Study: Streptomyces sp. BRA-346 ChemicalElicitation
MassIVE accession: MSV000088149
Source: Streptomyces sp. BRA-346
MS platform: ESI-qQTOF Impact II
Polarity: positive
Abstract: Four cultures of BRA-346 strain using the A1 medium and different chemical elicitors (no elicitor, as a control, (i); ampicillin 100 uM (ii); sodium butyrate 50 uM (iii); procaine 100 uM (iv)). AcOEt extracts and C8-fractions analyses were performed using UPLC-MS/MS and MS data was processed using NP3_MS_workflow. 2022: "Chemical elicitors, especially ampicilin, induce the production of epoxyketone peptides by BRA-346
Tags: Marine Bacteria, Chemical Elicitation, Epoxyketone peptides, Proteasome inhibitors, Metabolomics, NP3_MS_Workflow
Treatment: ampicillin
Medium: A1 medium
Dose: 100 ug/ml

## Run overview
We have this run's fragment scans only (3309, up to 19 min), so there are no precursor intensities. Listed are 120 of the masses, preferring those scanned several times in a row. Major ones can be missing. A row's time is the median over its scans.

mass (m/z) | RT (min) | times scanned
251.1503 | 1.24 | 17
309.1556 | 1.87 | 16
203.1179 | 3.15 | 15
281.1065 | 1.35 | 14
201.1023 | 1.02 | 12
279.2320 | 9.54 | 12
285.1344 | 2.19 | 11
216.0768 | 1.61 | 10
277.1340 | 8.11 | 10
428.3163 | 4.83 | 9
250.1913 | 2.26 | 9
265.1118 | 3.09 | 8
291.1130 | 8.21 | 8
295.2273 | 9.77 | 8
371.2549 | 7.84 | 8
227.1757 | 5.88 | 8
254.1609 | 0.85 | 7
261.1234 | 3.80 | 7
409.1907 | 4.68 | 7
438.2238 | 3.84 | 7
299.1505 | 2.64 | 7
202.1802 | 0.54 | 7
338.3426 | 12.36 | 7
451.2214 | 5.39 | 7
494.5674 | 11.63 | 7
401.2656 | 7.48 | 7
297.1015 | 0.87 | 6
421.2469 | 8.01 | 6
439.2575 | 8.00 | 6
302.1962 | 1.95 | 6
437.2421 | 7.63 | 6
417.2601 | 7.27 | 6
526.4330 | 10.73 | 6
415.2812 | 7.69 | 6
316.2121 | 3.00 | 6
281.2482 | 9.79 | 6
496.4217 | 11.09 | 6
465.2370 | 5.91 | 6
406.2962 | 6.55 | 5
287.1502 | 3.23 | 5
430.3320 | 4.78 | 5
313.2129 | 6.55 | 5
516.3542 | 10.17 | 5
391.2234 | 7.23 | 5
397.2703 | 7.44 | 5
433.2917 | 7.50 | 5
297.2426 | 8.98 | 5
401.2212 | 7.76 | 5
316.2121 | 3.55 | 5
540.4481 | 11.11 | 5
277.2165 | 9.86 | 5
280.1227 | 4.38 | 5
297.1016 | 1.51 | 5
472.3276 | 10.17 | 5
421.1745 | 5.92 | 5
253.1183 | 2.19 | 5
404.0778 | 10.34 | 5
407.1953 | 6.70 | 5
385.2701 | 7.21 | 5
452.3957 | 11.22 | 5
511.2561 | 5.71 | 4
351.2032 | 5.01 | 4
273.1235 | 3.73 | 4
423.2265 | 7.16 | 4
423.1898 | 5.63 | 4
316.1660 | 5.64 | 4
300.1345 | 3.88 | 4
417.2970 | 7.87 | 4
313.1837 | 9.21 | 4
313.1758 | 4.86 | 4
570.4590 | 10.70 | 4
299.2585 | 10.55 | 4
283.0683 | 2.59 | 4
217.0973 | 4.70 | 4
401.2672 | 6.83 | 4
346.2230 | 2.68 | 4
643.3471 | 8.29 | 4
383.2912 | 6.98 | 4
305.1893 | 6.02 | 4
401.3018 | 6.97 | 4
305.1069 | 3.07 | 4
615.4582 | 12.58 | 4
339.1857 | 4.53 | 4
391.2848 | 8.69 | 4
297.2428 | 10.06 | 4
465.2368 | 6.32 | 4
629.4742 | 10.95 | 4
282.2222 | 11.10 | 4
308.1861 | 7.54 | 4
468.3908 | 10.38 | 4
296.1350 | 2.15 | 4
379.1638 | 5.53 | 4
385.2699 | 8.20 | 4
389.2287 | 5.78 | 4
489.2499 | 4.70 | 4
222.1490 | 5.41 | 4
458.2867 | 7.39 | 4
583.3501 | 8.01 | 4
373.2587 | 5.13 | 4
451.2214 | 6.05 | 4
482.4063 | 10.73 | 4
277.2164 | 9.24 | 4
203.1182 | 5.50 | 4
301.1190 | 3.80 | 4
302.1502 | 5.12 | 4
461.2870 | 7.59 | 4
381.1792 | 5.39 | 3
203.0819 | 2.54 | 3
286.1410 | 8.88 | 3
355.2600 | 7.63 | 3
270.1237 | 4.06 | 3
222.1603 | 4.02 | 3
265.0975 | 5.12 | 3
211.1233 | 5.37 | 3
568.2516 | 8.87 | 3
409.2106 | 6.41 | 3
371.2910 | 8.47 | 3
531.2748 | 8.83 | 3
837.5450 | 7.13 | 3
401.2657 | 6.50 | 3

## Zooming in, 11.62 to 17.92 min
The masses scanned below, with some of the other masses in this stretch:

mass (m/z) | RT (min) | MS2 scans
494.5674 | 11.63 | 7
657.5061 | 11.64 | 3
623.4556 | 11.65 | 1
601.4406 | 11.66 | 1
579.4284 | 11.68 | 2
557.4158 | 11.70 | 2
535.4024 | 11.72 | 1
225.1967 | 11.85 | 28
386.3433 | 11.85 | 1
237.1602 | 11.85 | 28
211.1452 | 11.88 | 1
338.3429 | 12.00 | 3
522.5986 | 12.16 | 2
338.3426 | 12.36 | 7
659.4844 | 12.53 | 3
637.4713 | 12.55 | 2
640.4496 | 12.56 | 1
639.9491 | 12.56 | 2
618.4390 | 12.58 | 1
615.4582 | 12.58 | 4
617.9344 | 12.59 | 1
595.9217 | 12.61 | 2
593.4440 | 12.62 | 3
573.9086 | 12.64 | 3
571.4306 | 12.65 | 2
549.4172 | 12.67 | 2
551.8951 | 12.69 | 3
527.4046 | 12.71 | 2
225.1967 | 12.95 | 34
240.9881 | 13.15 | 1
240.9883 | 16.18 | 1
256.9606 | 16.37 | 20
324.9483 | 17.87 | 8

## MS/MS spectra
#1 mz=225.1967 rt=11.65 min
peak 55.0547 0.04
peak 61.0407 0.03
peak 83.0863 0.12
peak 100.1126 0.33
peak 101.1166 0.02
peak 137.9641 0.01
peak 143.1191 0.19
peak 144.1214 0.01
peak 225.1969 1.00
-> Dicyclohexylurea, O=C(NC1CCCCC1)NC1CCCCC1; C13H24N2O, [M+H]+. No standard was run. Class: Organic carbonic acids and derivatives.
Structure candidates for C13H24N2O [M+H]+, most likely first:
Dicyclohexylurea, O=C(NC1CCCCC1)NC1CCCCC1: 98%
other: 2%
Fragment ions:
55.0547 C4H7+
83.0863 C6H11+ (piece *C1CCCCC1)
100.1126 C6H14N+ (piece *NC1CCCCC1)
143.1191 C7H15N2O+ (piece *NC(=O)NC1CCCCC1)
225.1969 precursor

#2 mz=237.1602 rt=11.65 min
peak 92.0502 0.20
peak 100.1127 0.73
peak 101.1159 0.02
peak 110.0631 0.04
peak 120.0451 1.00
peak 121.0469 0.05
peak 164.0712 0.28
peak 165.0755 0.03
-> [M+H]+ of Procaine (C13H20N2O2); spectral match. CCN(CC)CCOC(=O)c1ccc(N)cc1. Belongs to Benzenoids / Benzene and substituted derivatives.
Fragment ions:
92.0502 C6H6N+
100.1127 C6H14N+
120.0451 C7H6NO+ (piece *C(=O)c1ccc(N)cc1)
164.0712 C9H10NO2+ (piece *CCOC(=O)c1ccc(N)cc1)

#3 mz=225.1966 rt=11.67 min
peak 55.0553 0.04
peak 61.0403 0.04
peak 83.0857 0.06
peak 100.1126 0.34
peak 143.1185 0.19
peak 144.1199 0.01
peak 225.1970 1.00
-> Dicyclohexylurea, O=C(NC1CCCCC1)NC1CCCCC1; C13H24N2O, [M+H]+. No standard was run. Class: Organic carbonic acids and derivatives.
Structure candidates for C13H24N2O [M+H]+, most likely first:
Dicyclohexylurea, O=C(NC1CCCCC1)NC1CCCCC1: 99%
other: 1%
Fragment ions:
55.0553 C4H7+
83.0857 C6H11+ (piece *C1CCCCC1)
100.1126 C6H14N+ (piece *NC1CCCCC1)
143.1185 C7H15N2O+ (piece *NC(=O)NC1CCCCC1)
225.1970 precursor

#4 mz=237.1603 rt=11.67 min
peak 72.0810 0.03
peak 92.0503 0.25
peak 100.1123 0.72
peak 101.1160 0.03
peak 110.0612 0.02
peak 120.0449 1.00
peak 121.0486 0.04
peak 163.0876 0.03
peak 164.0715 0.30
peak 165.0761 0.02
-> Level 2: Procaine | C13H20N2O2 | [M+H]+ | CCN(CC)CCOC(=O)c1ccc(N)cc1. (Benzenoids > Benzene and substituted derivatives).
Fragment ions:
72.0810 C4H10N+ (piece *N(CC)CC)
92.0503 C6H6N+
100.1123 C6H14N+
120.0449 C7H6NO+ (piece *C(=O)c1ccc(N)cc1)
164.0715 C9H10NO2+ (piece *CCOC(=O)c1ccc(N)cc1)

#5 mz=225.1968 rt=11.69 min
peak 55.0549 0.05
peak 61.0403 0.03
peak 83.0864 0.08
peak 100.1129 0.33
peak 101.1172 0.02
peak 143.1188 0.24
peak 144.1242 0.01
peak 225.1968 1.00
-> Dicyclohexylurea, O=C(NC1CCCCC1)NC1CCCCC1; C13H24N2O, [M+H]+. No standard was run. Class: Organic carbonic acids and derivatives.
Structure candidates for C13H24N2O [M+H]+, most likely first:
Dicyclohexylurea, O=C(NC1CCCCC1)NC1CCCCC1: 98%
other: 2%
Fragment ions:
55.0549 C4H7+
83.0864 C6H11+ (piece *C1CCCCC1)
100.1129 C6H14N+ (piece *NC1CCCCC1)
143.1188 C7H15N2O+ (piece *NC(=O)NC1CCCCC1)
225.1968 precursor

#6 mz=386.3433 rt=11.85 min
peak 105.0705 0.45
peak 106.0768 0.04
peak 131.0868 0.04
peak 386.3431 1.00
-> Composition C26H44NO+; not identified further.
Fragment ions:
105.0705 C8H9+
131.0868 C10H11+
386.3431 precursor

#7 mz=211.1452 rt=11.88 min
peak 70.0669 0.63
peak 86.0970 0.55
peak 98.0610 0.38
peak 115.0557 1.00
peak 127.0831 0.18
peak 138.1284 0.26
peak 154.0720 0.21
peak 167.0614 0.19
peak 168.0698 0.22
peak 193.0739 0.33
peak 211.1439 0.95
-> Likely formula C11H18N2O2 ([M+H]+, ion C11H19N2O2+). Class: Carboxylic acids and derivatives.
Structure candidates for C11H18N2O2 [M+H]+, most likely first:
Cyclo(proline-leucine), CC(C)CC1NC(=O)C2CCCN2C1=O: 47%
other: 53%
Fragment ions:
86.0970 C5H12N+
98.0610 C5H8NO+
115.0557 C9H7+
138.1284 C9H16N+
211.1439 precursor

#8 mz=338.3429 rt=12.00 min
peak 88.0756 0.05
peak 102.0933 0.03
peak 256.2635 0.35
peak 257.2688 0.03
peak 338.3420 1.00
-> [M+H]+ of C22H43NO; probably N-cyclohexylhexadecanamide, CCCCCCCCCCCCCCCC(=O)NC1CCCCC1 or a near isomer. Class: Fatty Acyls.
Fragment ions:
88.0756 C4H10NO+
256.2635 C16H34NO+
338.3420 precursor

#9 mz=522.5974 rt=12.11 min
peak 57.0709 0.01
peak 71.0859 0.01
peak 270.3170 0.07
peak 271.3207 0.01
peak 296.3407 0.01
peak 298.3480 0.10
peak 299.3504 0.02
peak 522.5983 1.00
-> Composition C36H76N+; not identified further. Class: Organonitrogen compounds.
Fragment ions:
57.0709 C4H9+
71.0859 C5H11+
270.3170 C18H40N+
298.3480 C20H44N+
522.5983 precursor

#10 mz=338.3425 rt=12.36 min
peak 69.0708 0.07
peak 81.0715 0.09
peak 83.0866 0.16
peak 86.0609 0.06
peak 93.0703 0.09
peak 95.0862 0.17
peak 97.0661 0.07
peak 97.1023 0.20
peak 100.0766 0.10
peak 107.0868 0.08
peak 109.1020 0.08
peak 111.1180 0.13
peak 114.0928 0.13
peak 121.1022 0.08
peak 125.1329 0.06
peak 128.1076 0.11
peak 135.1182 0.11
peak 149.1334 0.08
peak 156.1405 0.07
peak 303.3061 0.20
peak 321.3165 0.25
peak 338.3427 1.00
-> C22H43NO, seen as [M+H]+: FA 22:1 amide. Double-bond position and branching are not determined. Class: fatty acid amide.
Fragment ions:
69.0708 C5H9+
83.0866 C6H11+
86.0609 C4H8NO+
93.0703 C7H9+
95.0862 C7H11+
97.0661 C6H9O+
97.1023 C7H13+
100.0766 C5H10NO+
107.0868 C8H11+
109.1020 C8H13+
111.1180 C8H15+
114.0928 C6H12NO+
121.1022 C9H13+
125.1329 C9H17+
128.1076 C7H14NO+
135.1182 C10H15+
149.1334 C11H17+
303.3061 C22H39+
321.3165 C22H41O+
338.3427 precursor

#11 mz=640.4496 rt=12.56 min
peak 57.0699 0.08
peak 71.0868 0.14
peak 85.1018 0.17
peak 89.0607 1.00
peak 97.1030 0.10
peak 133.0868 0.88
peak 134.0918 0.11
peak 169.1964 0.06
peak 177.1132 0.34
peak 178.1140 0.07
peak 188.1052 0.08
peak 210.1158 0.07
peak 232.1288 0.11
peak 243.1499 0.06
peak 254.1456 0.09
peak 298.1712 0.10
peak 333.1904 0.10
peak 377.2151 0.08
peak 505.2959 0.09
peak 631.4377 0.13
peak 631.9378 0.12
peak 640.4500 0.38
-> Low-mass fragments fit 169.1964 C12H25+, 133.0868 C6H13O3+, 89.0607 C4H9O2+, 85.1018 C6H13+, 57.0699 C4H9+. Formula: undetermined. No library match.

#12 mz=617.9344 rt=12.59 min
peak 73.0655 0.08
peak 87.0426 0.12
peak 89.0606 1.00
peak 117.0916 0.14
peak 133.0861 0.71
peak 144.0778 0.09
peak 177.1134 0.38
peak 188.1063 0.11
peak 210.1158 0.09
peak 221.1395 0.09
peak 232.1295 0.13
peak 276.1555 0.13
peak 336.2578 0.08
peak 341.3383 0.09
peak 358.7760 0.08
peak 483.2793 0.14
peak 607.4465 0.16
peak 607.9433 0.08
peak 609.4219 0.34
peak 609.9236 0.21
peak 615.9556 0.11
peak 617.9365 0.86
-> Low-mass fragments fit 117.0916 C6H13O2+, 89.0606 C4H9O2+, 73.0655 C4H9O+. Formula: undetermined. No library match.

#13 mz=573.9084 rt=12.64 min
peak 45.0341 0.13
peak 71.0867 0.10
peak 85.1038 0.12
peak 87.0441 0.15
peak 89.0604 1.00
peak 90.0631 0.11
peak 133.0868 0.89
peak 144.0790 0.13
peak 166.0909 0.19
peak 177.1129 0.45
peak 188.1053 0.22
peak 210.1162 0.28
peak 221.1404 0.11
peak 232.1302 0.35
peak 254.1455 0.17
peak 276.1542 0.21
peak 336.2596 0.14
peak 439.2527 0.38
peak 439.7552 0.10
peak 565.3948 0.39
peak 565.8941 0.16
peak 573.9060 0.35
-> Low-mass fragments fit 133.0868 C6H13O3+, 89.0604 C4H9O2+, 87.0441 C4H7O2+, 71.0867 C5H11+, 45.0341 C2H5O+. Formula: undetermined. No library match.

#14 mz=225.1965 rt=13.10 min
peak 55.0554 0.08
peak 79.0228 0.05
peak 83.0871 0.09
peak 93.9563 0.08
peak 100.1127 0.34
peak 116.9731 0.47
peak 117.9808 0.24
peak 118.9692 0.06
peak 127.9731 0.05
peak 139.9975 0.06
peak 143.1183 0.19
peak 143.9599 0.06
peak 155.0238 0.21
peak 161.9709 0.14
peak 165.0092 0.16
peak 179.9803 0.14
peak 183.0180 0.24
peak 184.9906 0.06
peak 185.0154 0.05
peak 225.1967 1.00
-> Composition C13H25N2O+; not identified further. A better scan would help confirm this. Much of the strong signal is not assigned to this ion.

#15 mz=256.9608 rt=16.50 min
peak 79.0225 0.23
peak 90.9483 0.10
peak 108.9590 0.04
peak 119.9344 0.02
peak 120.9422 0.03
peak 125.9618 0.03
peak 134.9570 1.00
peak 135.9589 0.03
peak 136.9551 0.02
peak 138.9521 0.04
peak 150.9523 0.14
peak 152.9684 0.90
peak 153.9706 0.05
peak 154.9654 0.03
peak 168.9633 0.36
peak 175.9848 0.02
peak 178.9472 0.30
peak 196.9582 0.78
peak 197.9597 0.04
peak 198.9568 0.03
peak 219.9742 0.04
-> Reads as inorganic or metal-containing ion.

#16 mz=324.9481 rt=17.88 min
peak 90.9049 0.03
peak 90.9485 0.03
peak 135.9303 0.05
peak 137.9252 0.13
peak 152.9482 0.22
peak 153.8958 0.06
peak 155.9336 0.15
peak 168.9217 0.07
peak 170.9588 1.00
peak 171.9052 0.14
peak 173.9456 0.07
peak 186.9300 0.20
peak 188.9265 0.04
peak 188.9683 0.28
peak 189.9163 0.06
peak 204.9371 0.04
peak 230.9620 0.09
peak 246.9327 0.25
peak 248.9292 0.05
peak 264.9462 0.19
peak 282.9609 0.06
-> Reads as inorganic or metal-containing ion.

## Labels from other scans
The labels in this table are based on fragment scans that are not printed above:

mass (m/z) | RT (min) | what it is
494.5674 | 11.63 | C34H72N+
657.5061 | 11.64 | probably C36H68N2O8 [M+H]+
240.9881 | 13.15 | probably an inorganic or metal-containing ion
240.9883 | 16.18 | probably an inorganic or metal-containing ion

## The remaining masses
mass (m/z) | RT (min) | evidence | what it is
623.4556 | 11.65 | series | likely an ethoxylated polymer, one of a series 44.026 Da apart in neutral mass
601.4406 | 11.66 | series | likely an ethoxylated polymer, one of a series 44.026 Da apart in neutral mass
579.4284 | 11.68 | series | likely an ethoxylated polymer, one of a series 44.026 Da apart in neutral mass
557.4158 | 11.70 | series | likely an ethoxylated polymer, one of a series 44.026 Da apart in neutral mass
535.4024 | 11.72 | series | likely an ethoxylated polymer, one of a series 44.026 Da apart in neutral mass
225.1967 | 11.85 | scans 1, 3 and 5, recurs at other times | Dicyclohexylurea, C13H24N2O [M+H]+, usually a lab contaminant (perhaps background, or a peak's tail)
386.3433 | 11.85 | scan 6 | C26H44NO+
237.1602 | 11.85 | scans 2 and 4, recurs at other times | putatively Procaine, C13H20N2O2 [M+H]+ (perhaps background, or a peak's tail)
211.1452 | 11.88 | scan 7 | probably C11H18N2O2 [M+H]+
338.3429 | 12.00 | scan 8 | likely N-cyclohexylhexadecanamide or an isomer, C22H43NO [M+H]+, usually a lab contaminant
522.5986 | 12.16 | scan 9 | C36H76N+
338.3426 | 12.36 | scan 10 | putatively FA 22:1 amide, C22H43NO [M+H]+, usually a lab contaminant
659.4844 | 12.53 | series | likely an ethoxylated polymer, one of a series 44.026 Da apart in neutral mass
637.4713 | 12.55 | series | likely an ethoxylated polymer, one of a series 44.026 Da apart in neutral mass
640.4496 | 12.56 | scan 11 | unknown
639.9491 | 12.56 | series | likely an ethoxylated polymer, one of a series 44.026 Da apart in neutral mass
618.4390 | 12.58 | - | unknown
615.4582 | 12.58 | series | likely an ethoxylated polymer, one of a series 44.026 Da apart in neutral mass
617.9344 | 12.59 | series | likely an ethoxylated polymer, one of a series 44.026 Da apart in neutral mass
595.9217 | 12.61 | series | likely an ethoxylated polymer, one of a series 44.026 Da apart in neutral mass
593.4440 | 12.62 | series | likely an ethoxylated polymer, one of a series 44.026 Da apart in neutral mass
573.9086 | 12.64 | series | likely an ethoxylated polymer, one of a series 44.026 Da apart in neutral mass
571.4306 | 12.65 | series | likely an ethoxylated polymer, one of a series 44.026 Da apart in neutral mass
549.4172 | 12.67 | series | likely an ethoxylated polymer, one of a series 44.026 Da apart in neutral mass
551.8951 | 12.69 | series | likely an ethoxylated polymer, one of a series 44.026 Da apart in neutral mass
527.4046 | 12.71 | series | likely an ethoxylated polymer, one of a series 44.026 Da apart in neutral mass
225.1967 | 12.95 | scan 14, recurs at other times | probably C13H25N2O+ (the spectrum may be mixed) (perhaps background, or a peak's tail)
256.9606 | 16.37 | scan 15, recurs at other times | probably an inorganic or metal-containing ion (perhaps background, or a peak's tail)
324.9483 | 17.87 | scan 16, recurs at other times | probably an inorganic or metal-containing ion (perhaps background, or a peak's tail)